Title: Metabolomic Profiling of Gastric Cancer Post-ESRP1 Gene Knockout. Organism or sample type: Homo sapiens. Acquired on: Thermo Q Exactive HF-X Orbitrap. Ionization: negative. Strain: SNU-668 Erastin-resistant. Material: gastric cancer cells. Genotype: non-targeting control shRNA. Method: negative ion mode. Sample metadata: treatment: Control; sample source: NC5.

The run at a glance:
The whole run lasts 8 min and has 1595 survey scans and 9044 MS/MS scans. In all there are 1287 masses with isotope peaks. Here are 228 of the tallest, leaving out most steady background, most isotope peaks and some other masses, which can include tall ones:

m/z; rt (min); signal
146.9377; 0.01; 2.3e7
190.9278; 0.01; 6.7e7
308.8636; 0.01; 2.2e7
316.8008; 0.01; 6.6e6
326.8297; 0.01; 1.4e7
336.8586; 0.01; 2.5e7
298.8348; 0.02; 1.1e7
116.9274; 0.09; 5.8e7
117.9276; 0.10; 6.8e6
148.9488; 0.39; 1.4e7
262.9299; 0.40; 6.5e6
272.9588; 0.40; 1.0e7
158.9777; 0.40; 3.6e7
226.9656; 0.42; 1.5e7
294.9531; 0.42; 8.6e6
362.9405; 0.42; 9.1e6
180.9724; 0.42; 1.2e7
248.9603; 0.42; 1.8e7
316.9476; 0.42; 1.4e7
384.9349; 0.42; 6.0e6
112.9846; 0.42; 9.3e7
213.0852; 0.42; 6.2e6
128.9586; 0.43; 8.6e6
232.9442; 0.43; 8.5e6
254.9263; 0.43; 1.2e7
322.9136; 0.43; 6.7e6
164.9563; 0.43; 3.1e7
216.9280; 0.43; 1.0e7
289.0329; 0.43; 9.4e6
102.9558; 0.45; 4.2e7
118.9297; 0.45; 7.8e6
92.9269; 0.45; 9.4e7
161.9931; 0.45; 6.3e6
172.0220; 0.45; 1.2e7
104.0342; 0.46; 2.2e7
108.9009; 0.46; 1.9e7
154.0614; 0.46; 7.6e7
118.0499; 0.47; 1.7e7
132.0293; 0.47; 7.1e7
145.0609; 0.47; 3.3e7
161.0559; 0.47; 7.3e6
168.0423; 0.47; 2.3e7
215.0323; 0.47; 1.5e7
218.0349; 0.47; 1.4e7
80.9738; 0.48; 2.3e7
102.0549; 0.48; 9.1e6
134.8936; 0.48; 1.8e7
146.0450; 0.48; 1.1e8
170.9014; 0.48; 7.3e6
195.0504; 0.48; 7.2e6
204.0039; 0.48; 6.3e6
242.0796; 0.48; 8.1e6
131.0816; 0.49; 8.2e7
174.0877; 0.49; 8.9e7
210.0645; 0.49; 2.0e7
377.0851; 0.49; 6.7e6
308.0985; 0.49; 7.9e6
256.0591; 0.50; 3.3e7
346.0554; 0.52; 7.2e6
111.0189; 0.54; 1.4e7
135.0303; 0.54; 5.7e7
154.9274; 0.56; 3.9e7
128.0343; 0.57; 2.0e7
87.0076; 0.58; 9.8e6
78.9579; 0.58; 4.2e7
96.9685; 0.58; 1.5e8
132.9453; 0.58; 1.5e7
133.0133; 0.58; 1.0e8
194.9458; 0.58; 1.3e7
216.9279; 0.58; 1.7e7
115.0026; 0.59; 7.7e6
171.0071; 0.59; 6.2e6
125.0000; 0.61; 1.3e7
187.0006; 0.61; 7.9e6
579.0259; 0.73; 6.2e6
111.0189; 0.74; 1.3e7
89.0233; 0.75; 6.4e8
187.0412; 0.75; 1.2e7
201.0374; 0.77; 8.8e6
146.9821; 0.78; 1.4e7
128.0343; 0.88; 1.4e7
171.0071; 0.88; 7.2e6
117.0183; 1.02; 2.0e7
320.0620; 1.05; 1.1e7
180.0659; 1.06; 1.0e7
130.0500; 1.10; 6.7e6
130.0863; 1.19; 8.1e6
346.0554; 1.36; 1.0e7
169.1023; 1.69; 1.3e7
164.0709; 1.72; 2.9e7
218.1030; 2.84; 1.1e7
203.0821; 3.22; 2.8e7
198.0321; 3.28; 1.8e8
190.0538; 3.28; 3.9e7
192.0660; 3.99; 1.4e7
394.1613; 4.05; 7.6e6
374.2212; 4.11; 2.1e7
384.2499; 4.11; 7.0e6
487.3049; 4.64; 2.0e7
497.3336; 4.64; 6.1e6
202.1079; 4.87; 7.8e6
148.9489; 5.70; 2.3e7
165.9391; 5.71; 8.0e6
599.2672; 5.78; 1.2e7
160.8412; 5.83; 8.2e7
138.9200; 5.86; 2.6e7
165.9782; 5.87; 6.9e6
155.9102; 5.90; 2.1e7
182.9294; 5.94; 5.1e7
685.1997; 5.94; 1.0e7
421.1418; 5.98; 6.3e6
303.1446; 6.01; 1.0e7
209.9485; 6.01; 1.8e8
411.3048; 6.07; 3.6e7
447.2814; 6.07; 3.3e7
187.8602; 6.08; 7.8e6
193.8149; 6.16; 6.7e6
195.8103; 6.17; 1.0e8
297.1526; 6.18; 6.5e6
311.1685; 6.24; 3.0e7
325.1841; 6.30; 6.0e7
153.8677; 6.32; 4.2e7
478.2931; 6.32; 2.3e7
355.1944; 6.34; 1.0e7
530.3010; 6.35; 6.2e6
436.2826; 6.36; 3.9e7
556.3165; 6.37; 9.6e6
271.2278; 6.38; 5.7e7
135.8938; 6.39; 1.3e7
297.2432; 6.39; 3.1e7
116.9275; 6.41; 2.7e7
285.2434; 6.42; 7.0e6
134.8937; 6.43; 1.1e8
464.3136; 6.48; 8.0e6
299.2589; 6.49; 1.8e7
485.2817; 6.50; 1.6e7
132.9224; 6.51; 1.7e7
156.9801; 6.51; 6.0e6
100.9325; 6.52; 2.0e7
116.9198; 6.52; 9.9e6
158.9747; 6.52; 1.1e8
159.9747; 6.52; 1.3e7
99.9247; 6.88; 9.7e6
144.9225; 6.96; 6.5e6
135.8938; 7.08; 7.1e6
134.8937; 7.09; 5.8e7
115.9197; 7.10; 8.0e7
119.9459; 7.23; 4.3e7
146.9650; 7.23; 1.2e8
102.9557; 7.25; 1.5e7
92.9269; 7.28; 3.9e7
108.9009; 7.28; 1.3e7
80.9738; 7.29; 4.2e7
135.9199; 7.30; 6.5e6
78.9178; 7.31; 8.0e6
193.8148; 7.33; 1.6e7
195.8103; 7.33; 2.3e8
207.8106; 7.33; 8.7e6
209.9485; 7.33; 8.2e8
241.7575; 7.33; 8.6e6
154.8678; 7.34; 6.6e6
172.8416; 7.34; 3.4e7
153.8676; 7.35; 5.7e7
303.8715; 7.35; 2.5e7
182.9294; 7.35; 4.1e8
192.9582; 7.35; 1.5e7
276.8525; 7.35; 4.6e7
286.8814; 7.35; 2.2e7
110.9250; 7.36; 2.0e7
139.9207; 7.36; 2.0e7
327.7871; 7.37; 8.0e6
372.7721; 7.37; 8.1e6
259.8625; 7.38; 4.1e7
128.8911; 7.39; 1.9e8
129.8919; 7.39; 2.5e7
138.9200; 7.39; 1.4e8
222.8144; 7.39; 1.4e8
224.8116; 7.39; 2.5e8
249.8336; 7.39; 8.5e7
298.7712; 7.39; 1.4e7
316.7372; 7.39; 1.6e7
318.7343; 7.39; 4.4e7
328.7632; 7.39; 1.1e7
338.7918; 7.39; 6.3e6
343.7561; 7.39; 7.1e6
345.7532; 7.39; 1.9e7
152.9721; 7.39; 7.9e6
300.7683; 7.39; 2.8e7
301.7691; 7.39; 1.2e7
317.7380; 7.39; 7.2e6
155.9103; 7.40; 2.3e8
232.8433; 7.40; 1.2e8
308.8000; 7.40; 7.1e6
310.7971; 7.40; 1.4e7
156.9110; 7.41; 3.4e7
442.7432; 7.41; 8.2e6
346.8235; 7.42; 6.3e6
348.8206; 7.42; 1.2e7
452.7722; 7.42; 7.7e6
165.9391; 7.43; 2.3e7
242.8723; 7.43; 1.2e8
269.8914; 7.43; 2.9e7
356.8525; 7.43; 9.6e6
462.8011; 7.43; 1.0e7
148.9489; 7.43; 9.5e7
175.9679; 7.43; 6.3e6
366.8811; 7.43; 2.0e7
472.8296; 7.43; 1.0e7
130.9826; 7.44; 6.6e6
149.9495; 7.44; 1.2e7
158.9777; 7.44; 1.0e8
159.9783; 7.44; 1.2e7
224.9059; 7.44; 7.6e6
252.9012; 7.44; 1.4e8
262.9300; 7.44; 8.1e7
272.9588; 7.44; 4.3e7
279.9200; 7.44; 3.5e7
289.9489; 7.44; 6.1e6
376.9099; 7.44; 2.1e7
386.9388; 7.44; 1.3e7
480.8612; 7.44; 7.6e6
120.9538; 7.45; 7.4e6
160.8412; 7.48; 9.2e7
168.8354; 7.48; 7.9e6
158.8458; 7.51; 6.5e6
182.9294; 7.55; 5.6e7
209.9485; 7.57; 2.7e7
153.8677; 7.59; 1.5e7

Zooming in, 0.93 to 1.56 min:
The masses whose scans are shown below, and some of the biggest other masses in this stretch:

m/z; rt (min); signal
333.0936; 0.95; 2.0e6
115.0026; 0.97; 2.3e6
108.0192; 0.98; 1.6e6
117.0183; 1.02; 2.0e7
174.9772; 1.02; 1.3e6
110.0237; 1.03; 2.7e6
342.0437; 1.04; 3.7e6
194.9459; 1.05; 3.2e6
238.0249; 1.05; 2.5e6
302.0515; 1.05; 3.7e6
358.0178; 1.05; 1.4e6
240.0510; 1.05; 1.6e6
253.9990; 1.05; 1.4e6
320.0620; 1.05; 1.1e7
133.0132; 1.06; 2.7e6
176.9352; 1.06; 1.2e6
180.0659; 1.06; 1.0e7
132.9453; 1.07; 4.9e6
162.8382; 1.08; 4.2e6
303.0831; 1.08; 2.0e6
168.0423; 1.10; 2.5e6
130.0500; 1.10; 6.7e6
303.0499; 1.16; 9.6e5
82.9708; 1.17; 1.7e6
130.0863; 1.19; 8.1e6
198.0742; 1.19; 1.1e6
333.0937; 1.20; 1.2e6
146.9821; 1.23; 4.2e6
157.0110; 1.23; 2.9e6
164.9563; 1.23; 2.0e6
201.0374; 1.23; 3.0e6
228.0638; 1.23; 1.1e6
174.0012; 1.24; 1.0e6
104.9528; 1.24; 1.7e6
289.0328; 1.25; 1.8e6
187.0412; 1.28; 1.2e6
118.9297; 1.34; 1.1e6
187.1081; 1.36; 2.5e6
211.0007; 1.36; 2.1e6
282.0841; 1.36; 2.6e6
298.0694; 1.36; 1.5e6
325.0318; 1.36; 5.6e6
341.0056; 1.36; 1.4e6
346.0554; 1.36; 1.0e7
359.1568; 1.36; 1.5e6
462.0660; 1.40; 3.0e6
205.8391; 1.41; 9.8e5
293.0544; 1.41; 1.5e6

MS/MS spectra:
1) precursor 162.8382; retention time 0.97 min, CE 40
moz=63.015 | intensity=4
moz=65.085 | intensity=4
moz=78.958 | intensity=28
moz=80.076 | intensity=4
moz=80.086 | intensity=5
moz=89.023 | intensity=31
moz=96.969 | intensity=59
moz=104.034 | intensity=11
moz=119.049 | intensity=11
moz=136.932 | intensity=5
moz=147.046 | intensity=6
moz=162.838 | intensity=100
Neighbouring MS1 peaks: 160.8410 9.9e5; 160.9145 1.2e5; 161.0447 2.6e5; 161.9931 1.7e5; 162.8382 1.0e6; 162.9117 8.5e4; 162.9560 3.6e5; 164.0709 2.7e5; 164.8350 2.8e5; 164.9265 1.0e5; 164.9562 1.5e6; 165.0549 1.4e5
No confident match or formula.

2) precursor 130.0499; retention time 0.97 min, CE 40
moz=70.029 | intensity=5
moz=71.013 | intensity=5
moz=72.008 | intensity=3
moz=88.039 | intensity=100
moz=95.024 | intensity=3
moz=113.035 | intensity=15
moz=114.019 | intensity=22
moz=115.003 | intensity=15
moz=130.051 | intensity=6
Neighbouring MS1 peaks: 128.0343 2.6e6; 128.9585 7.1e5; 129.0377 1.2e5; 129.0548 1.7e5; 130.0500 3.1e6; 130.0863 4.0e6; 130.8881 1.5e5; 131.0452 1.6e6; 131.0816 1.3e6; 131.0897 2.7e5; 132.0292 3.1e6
C5H8NO3-; most likely C5H9NO3 as [M-H]-. No structure assigned. The spectrum may be mixed.
Chance of each structure for C5H9NO3 [M-H]-:
- 0.45 N-acetylalanine, CC(=O)NC(C)C(=O)O
- 0.04 2-(1-hydroxyethenylamino)propanoic acid, C=C(O)NC(C)C(=O)O
- 0.51 not listed
Annotated peaks:
- 70.029 C3H4NO-
- 71.013 C3H3O2-
- 88.039 C3H6NO2-
- 114.019 C4H4NO3-
- 130.051 precursor

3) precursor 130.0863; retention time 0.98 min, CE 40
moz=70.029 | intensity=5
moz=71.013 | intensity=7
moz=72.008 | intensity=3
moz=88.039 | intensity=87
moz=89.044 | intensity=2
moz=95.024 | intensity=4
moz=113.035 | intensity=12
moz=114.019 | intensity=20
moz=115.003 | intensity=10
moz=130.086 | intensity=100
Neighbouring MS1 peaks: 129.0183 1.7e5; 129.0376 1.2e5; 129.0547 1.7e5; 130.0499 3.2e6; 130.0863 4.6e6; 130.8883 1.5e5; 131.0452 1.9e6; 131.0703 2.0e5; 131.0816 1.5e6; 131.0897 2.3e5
C6H12NO2-; most likely C6H13NO2 as [M-H]-. No structure assigned.
Annotated peaks:
- 70.029 C3H4NO-
- 71.013 C3H3O2-
- 88.039 C3H6NO2-
- 130.086 precursor

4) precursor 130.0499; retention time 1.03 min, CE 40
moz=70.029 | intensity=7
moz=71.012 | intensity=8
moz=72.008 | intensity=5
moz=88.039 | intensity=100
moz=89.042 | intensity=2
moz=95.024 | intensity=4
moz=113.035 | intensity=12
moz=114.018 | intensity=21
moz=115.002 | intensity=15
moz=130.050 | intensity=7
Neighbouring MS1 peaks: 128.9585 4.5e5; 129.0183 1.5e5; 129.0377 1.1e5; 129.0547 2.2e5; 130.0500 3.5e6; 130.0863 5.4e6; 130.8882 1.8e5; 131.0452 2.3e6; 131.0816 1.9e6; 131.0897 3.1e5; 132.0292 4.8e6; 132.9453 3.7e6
C5H8NO3-; most likely C5H9NO3 as [M-H]-. No structure assigned. The spectrum may be mixed.
Chance of each structure for C5H9NO3 [M-H]-:
- 0.45 N-acetylalanine, CC(=O)NC(C)C(=O)O
- 0.04 2-(1-hydroxyethenylamino)propanoic acid, C=C(O)NC(C)C(=O)O
- 0.51 not listed
Annotated peaks:
- 70.029 C3H4NO-
- 71.012 C3H3O2-
- 72.008 C2H2NO2-
- 88.039 C3H6NO2-
- 114.018 C4H4NO3-
- 130.050 precursor

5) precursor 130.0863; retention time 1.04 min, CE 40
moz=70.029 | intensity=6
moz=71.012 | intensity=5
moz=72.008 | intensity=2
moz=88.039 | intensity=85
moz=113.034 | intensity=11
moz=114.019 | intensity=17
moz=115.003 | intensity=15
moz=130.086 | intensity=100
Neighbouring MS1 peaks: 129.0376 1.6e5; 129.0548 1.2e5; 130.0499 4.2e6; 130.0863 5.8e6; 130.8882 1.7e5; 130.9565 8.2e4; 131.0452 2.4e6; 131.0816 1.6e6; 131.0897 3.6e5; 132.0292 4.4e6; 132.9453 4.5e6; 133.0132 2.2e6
C6H12NO2-; most likely C6H13NO2 as [M-H]-. No structure assigned.
Annotated peaks:
- 70.029 C3H4NO-
- 71.012 C3H3O2-
- 88.039 C3H6NO2-
- 130.086 precursor

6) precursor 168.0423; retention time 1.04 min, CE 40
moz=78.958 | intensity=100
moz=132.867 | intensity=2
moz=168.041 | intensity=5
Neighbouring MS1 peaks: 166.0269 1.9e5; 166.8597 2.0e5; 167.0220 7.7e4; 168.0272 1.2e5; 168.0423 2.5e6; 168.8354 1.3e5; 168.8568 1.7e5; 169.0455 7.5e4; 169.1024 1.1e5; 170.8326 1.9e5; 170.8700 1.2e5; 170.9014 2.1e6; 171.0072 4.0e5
[M-H]- of C4H12NO4P; best candidate, uncertain: Demanyl phosphate, CN(C)CCOP(=O)(O)O. Class: Organic phosphoric acids and derivatives.
Chance of each structure for C4H12NO4P [M-H]-:
- 0.67 Demanyl phosphate, CN(C)CCOP(=O)(O)O
- 0.33 not listed
Annotated peaks:
- 78.958 O3P-
- 168.041 precursor

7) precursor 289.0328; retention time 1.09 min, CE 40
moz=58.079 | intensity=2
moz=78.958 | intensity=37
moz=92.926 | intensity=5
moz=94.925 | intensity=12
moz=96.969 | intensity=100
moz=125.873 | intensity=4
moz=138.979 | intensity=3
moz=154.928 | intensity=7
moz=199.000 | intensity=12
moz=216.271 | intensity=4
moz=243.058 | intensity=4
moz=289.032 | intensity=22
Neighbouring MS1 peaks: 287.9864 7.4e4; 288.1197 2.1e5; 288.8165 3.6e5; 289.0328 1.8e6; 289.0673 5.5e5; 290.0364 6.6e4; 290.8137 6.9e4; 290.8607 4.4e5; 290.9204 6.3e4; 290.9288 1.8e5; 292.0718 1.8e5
C7H14O10P-; most likely C7H15O10P as [M-H]-. No structure assigned. Class: Organooxygen compounds.
Chance of each structure for C7H15O10P [M-H]-:
- 0.11 O=CC(O)C(O)C(O)C(O)C(O)COP(=O)(O)O
- 0.06 O=P(O)(O)OCC1OC(O)(CO)C(O)C(O)C1O
- 0.83 not listed
Annotated peaks:
- 78.958 O3P-
- 96.969 H2O4P-
- 199.000 C4H8O7P-
- 289.032 precursor

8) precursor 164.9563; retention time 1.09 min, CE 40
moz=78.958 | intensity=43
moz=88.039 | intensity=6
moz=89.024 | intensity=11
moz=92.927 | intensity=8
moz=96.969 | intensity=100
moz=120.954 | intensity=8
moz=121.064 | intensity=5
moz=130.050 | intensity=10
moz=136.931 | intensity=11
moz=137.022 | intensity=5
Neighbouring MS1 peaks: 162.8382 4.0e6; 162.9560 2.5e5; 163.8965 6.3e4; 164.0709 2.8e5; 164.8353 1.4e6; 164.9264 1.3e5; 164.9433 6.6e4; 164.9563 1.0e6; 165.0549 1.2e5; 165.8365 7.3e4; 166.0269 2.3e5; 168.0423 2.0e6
Unknown. The spectrum may be mixed.

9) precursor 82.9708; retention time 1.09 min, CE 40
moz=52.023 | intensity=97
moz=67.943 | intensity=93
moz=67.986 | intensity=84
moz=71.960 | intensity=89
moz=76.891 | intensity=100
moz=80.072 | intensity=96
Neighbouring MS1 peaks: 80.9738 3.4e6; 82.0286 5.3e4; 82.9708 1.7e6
Reads as inorganic or metal-containing ion.

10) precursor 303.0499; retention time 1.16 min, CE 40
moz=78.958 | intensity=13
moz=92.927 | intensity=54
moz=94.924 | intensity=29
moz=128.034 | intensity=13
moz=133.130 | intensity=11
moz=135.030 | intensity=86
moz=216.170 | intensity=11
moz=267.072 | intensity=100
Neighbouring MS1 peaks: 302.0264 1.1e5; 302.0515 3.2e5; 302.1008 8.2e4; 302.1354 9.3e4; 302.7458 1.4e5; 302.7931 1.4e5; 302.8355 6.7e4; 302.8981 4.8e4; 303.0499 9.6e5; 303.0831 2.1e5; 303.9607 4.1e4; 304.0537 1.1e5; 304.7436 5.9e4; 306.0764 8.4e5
C10H12ClN4O5-; most likely C10H12N4O5 as [M+Cl]-. No structure assigned. Class: Purine nucleosides.
Annotated peaks:
- 78.958 CClO2-
- 128.034 C5H6NO3-
- 135.030 C5H3N4O-
- 267.072 C10H11N4O5-

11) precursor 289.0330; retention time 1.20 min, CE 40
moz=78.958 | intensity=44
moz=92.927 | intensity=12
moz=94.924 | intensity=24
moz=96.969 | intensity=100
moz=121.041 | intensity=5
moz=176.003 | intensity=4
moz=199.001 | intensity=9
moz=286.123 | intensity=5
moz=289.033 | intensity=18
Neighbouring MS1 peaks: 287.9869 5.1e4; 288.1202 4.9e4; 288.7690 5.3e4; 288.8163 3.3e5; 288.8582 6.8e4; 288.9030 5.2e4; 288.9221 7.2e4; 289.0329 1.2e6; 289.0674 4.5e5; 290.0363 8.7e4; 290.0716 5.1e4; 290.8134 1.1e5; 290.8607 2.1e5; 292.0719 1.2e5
C7H14O10P-; most likely C7H15O10P as [M-H]-. No structure assigned. Class: Organooxygen compounds.
Chance of each structure for C7H15O10P [M-H]-:
- 0.11 O=CC(O)C(O)C(O)C(O)C(O)COP(=O)(O)O
- 0.06 O=P(O)(O)OCC1OC(O)(CO)C(O)C(O)C1O
- 0.83 not listed
Annotated peaks:
- 78.958 O3P-
- 96.969 H2O4P-
- 289.033 precursor

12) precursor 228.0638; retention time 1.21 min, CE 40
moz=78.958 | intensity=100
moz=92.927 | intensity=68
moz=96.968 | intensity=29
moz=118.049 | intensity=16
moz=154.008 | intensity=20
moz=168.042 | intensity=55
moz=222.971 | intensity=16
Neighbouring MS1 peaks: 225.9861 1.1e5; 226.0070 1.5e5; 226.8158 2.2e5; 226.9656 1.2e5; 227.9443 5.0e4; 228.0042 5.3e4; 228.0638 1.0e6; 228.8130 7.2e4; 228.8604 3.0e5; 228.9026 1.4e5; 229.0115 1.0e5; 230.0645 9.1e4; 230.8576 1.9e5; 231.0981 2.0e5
The ion is C6H15NO6P-. Class: Organic phosphoric acids and derivatives.
Annotated peaks:
- 78.958 O3P-
- 96.968 H2O4P-
- 118.049 C4H8NO3-
- 168.042 C4H11NO4P-

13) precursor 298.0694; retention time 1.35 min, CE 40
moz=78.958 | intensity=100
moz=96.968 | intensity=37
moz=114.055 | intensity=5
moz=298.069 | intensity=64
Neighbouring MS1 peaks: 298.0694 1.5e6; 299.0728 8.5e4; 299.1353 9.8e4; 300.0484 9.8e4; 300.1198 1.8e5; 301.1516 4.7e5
[M-H]- of C9H18NO8P; best candidate, uncertain: O=C(O)C1CCCN1CC(O)C(O)COP(=O)(O)O. Class: Carboxylic acids and derivatives.
Chance of each structure for C9H18NO8P [M-H]-:
- 0.60 O=C(O)C1CCCN1CC(O)C(O)COP(=O)(O)O
- 0.03 Phosphopantothenic acid, CC(C)(COP(=O)(O)O)C(O)C(=O)NCCC(=O)O
- 0.37 not listed
Annotated peaks:
- 78.958 O3P-
- 96.968 H2O4P-
- 114.055 C5H8NO2-
- 298.069 precursor

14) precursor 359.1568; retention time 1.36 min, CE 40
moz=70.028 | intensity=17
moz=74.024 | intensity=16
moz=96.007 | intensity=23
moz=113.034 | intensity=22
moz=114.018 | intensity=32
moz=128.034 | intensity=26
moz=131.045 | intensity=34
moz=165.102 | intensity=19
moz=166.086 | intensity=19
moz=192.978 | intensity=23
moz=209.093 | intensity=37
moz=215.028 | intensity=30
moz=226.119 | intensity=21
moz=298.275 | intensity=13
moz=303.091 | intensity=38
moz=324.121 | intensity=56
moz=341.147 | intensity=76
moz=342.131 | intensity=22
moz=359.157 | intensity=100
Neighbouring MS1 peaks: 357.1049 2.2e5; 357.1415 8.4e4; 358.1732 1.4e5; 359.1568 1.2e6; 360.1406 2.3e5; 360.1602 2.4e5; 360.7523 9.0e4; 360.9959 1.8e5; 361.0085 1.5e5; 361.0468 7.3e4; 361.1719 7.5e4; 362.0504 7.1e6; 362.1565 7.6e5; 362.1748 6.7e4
C14H23N4O7-; most likely C14H24N4O7 as [M-H]-. No structure assigned.

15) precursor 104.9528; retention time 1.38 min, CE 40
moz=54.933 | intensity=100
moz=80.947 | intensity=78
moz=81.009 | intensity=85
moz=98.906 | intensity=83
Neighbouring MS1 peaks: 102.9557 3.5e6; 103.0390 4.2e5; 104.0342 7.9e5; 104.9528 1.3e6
Reads as inorganic or metal-containing ion.

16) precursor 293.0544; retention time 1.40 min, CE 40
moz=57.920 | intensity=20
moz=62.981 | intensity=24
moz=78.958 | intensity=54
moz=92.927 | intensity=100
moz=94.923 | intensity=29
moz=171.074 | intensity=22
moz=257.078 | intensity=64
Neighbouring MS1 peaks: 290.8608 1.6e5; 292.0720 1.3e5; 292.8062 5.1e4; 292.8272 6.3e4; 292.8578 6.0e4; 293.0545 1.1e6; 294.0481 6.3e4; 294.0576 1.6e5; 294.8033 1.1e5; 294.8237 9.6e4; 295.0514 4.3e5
Reads as inorganic or metal-containing ion.

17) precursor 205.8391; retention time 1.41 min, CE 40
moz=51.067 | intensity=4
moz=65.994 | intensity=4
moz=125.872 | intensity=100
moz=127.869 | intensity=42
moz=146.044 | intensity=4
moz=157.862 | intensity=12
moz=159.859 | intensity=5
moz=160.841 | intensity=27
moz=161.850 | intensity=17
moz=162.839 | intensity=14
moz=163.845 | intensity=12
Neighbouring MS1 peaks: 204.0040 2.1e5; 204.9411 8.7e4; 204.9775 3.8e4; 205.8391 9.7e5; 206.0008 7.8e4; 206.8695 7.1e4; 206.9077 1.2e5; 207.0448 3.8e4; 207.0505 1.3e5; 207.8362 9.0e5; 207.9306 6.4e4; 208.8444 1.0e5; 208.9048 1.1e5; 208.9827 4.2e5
Reads as inorganic or metal-containing ion.

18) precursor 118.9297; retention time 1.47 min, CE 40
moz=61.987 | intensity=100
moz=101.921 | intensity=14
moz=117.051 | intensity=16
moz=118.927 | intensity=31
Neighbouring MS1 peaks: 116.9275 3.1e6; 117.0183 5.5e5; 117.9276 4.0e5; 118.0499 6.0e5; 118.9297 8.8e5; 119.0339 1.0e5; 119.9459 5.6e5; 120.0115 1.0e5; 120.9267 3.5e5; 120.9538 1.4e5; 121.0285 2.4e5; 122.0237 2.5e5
Reads as inorganic or metal-containing ion. This scan alone may not settle the call.

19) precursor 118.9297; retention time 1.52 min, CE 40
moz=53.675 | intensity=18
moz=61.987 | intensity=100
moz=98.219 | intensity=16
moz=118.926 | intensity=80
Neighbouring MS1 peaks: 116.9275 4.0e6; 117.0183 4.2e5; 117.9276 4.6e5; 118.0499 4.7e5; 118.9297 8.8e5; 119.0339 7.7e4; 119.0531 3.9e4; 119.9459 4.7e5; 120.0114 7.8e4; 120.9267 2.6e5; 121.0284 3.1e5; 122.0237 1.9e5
Reads as inorganic or metal-containing ion. This scan alone may not settle the call.

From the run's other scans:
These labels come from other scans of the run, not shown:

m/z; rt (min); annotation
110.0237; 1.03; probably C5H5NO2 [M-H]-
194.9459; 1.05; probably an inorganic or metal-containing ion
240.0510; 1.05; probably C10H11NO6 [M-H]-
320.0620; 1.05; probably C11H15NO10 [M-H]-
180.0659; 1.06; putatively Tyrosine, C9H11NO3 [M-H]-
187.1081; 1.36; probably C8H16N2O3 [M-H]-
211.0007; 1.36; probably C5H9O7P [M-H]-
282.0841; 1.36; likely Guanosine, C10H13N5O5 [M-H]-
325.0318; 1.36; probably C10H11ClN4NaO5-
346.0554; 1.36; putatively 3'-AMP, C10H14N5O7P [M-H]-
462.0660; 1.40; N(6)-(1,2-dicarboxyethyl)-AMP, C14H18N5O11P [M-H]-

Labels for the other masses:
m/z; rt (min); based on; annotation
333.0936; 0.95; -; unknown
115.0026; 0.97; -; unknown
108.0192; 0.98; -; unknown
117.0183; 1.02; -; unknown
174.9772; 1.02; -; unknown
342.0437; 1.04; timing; probably [M+Na-2H]- of the molecule that gives 320.0620 (C11H15NO10)
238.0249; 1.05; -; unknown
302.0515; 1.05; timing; probably [M-H-H2O]- of the molecule that gives 320.0620 (C11H15NO10)
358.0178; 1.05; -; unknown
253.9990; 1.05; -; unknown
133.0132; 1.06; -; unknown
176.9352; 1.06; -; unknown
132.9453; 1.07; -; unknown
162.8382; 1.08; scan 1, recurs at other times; unknown (perhaps background, or a peak's tail)
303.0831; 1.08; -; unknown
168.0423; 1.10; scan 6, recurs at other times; tentatively Demanyl phosphate, C4H12NO4P [M-H]- (perhaps background, or a peak's tail)
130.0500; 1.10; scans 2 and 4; probably C5H9NO3 [M-H]- (the spectrum may be mixed)
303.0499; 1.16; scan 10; probably C10H12N4O5 [M+Cl]-
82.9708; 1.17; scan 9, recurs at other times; probably an inorganic or metal-containing ion (perhaps background, or a peak's tail)
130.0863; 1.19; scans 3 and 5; probably C6H13NO2 [M-H]-
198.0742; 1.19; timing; probably [M-H+HCOONa]- of the molecule that gives 130.0863 (C6H13NO2)
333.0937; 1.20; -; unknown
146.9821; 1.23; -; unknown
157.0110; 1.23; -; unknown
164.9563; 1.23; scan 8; unknown
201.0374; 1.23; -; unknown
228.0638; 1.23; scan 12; C6H15NO6P-
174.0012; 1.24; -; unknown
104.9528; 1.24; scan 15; probably an inorganic or metal-containing ion
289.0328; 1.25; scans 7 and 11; probably C7H15O10P [M-H]-
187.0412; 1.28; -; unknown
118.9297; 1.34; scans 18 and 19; probably an inorganic or metal-containing ion
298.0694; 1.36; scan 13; tentatively O=C(O)C1CCCN1CC(O)C(O)COP(=O)(O)O, C9H18NO8P [M-H]-
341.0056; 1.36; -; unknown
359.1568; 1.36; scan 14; probably C14H24N4O7 [M-H]-
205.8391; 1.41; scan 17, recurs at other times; probably an inorganic or metal-containing ion (perhaps background, or a peak's tail)
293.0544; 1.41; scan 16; probably an inorganic or metal-containing ion

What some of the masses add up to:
- At 1.05 min, 3 masses probably come from one molecule, C11H15NO10: 320.0620 [M-H]-, 342.0437 [M+Na-2H]- and 302.0515 [M-H-H2O]-.
- At 1.19 min, 2 masses probably come from one molecule, C6H13NO2: 130.0863 [M-H]- and 198.0742 [M-H+HCOONa]-.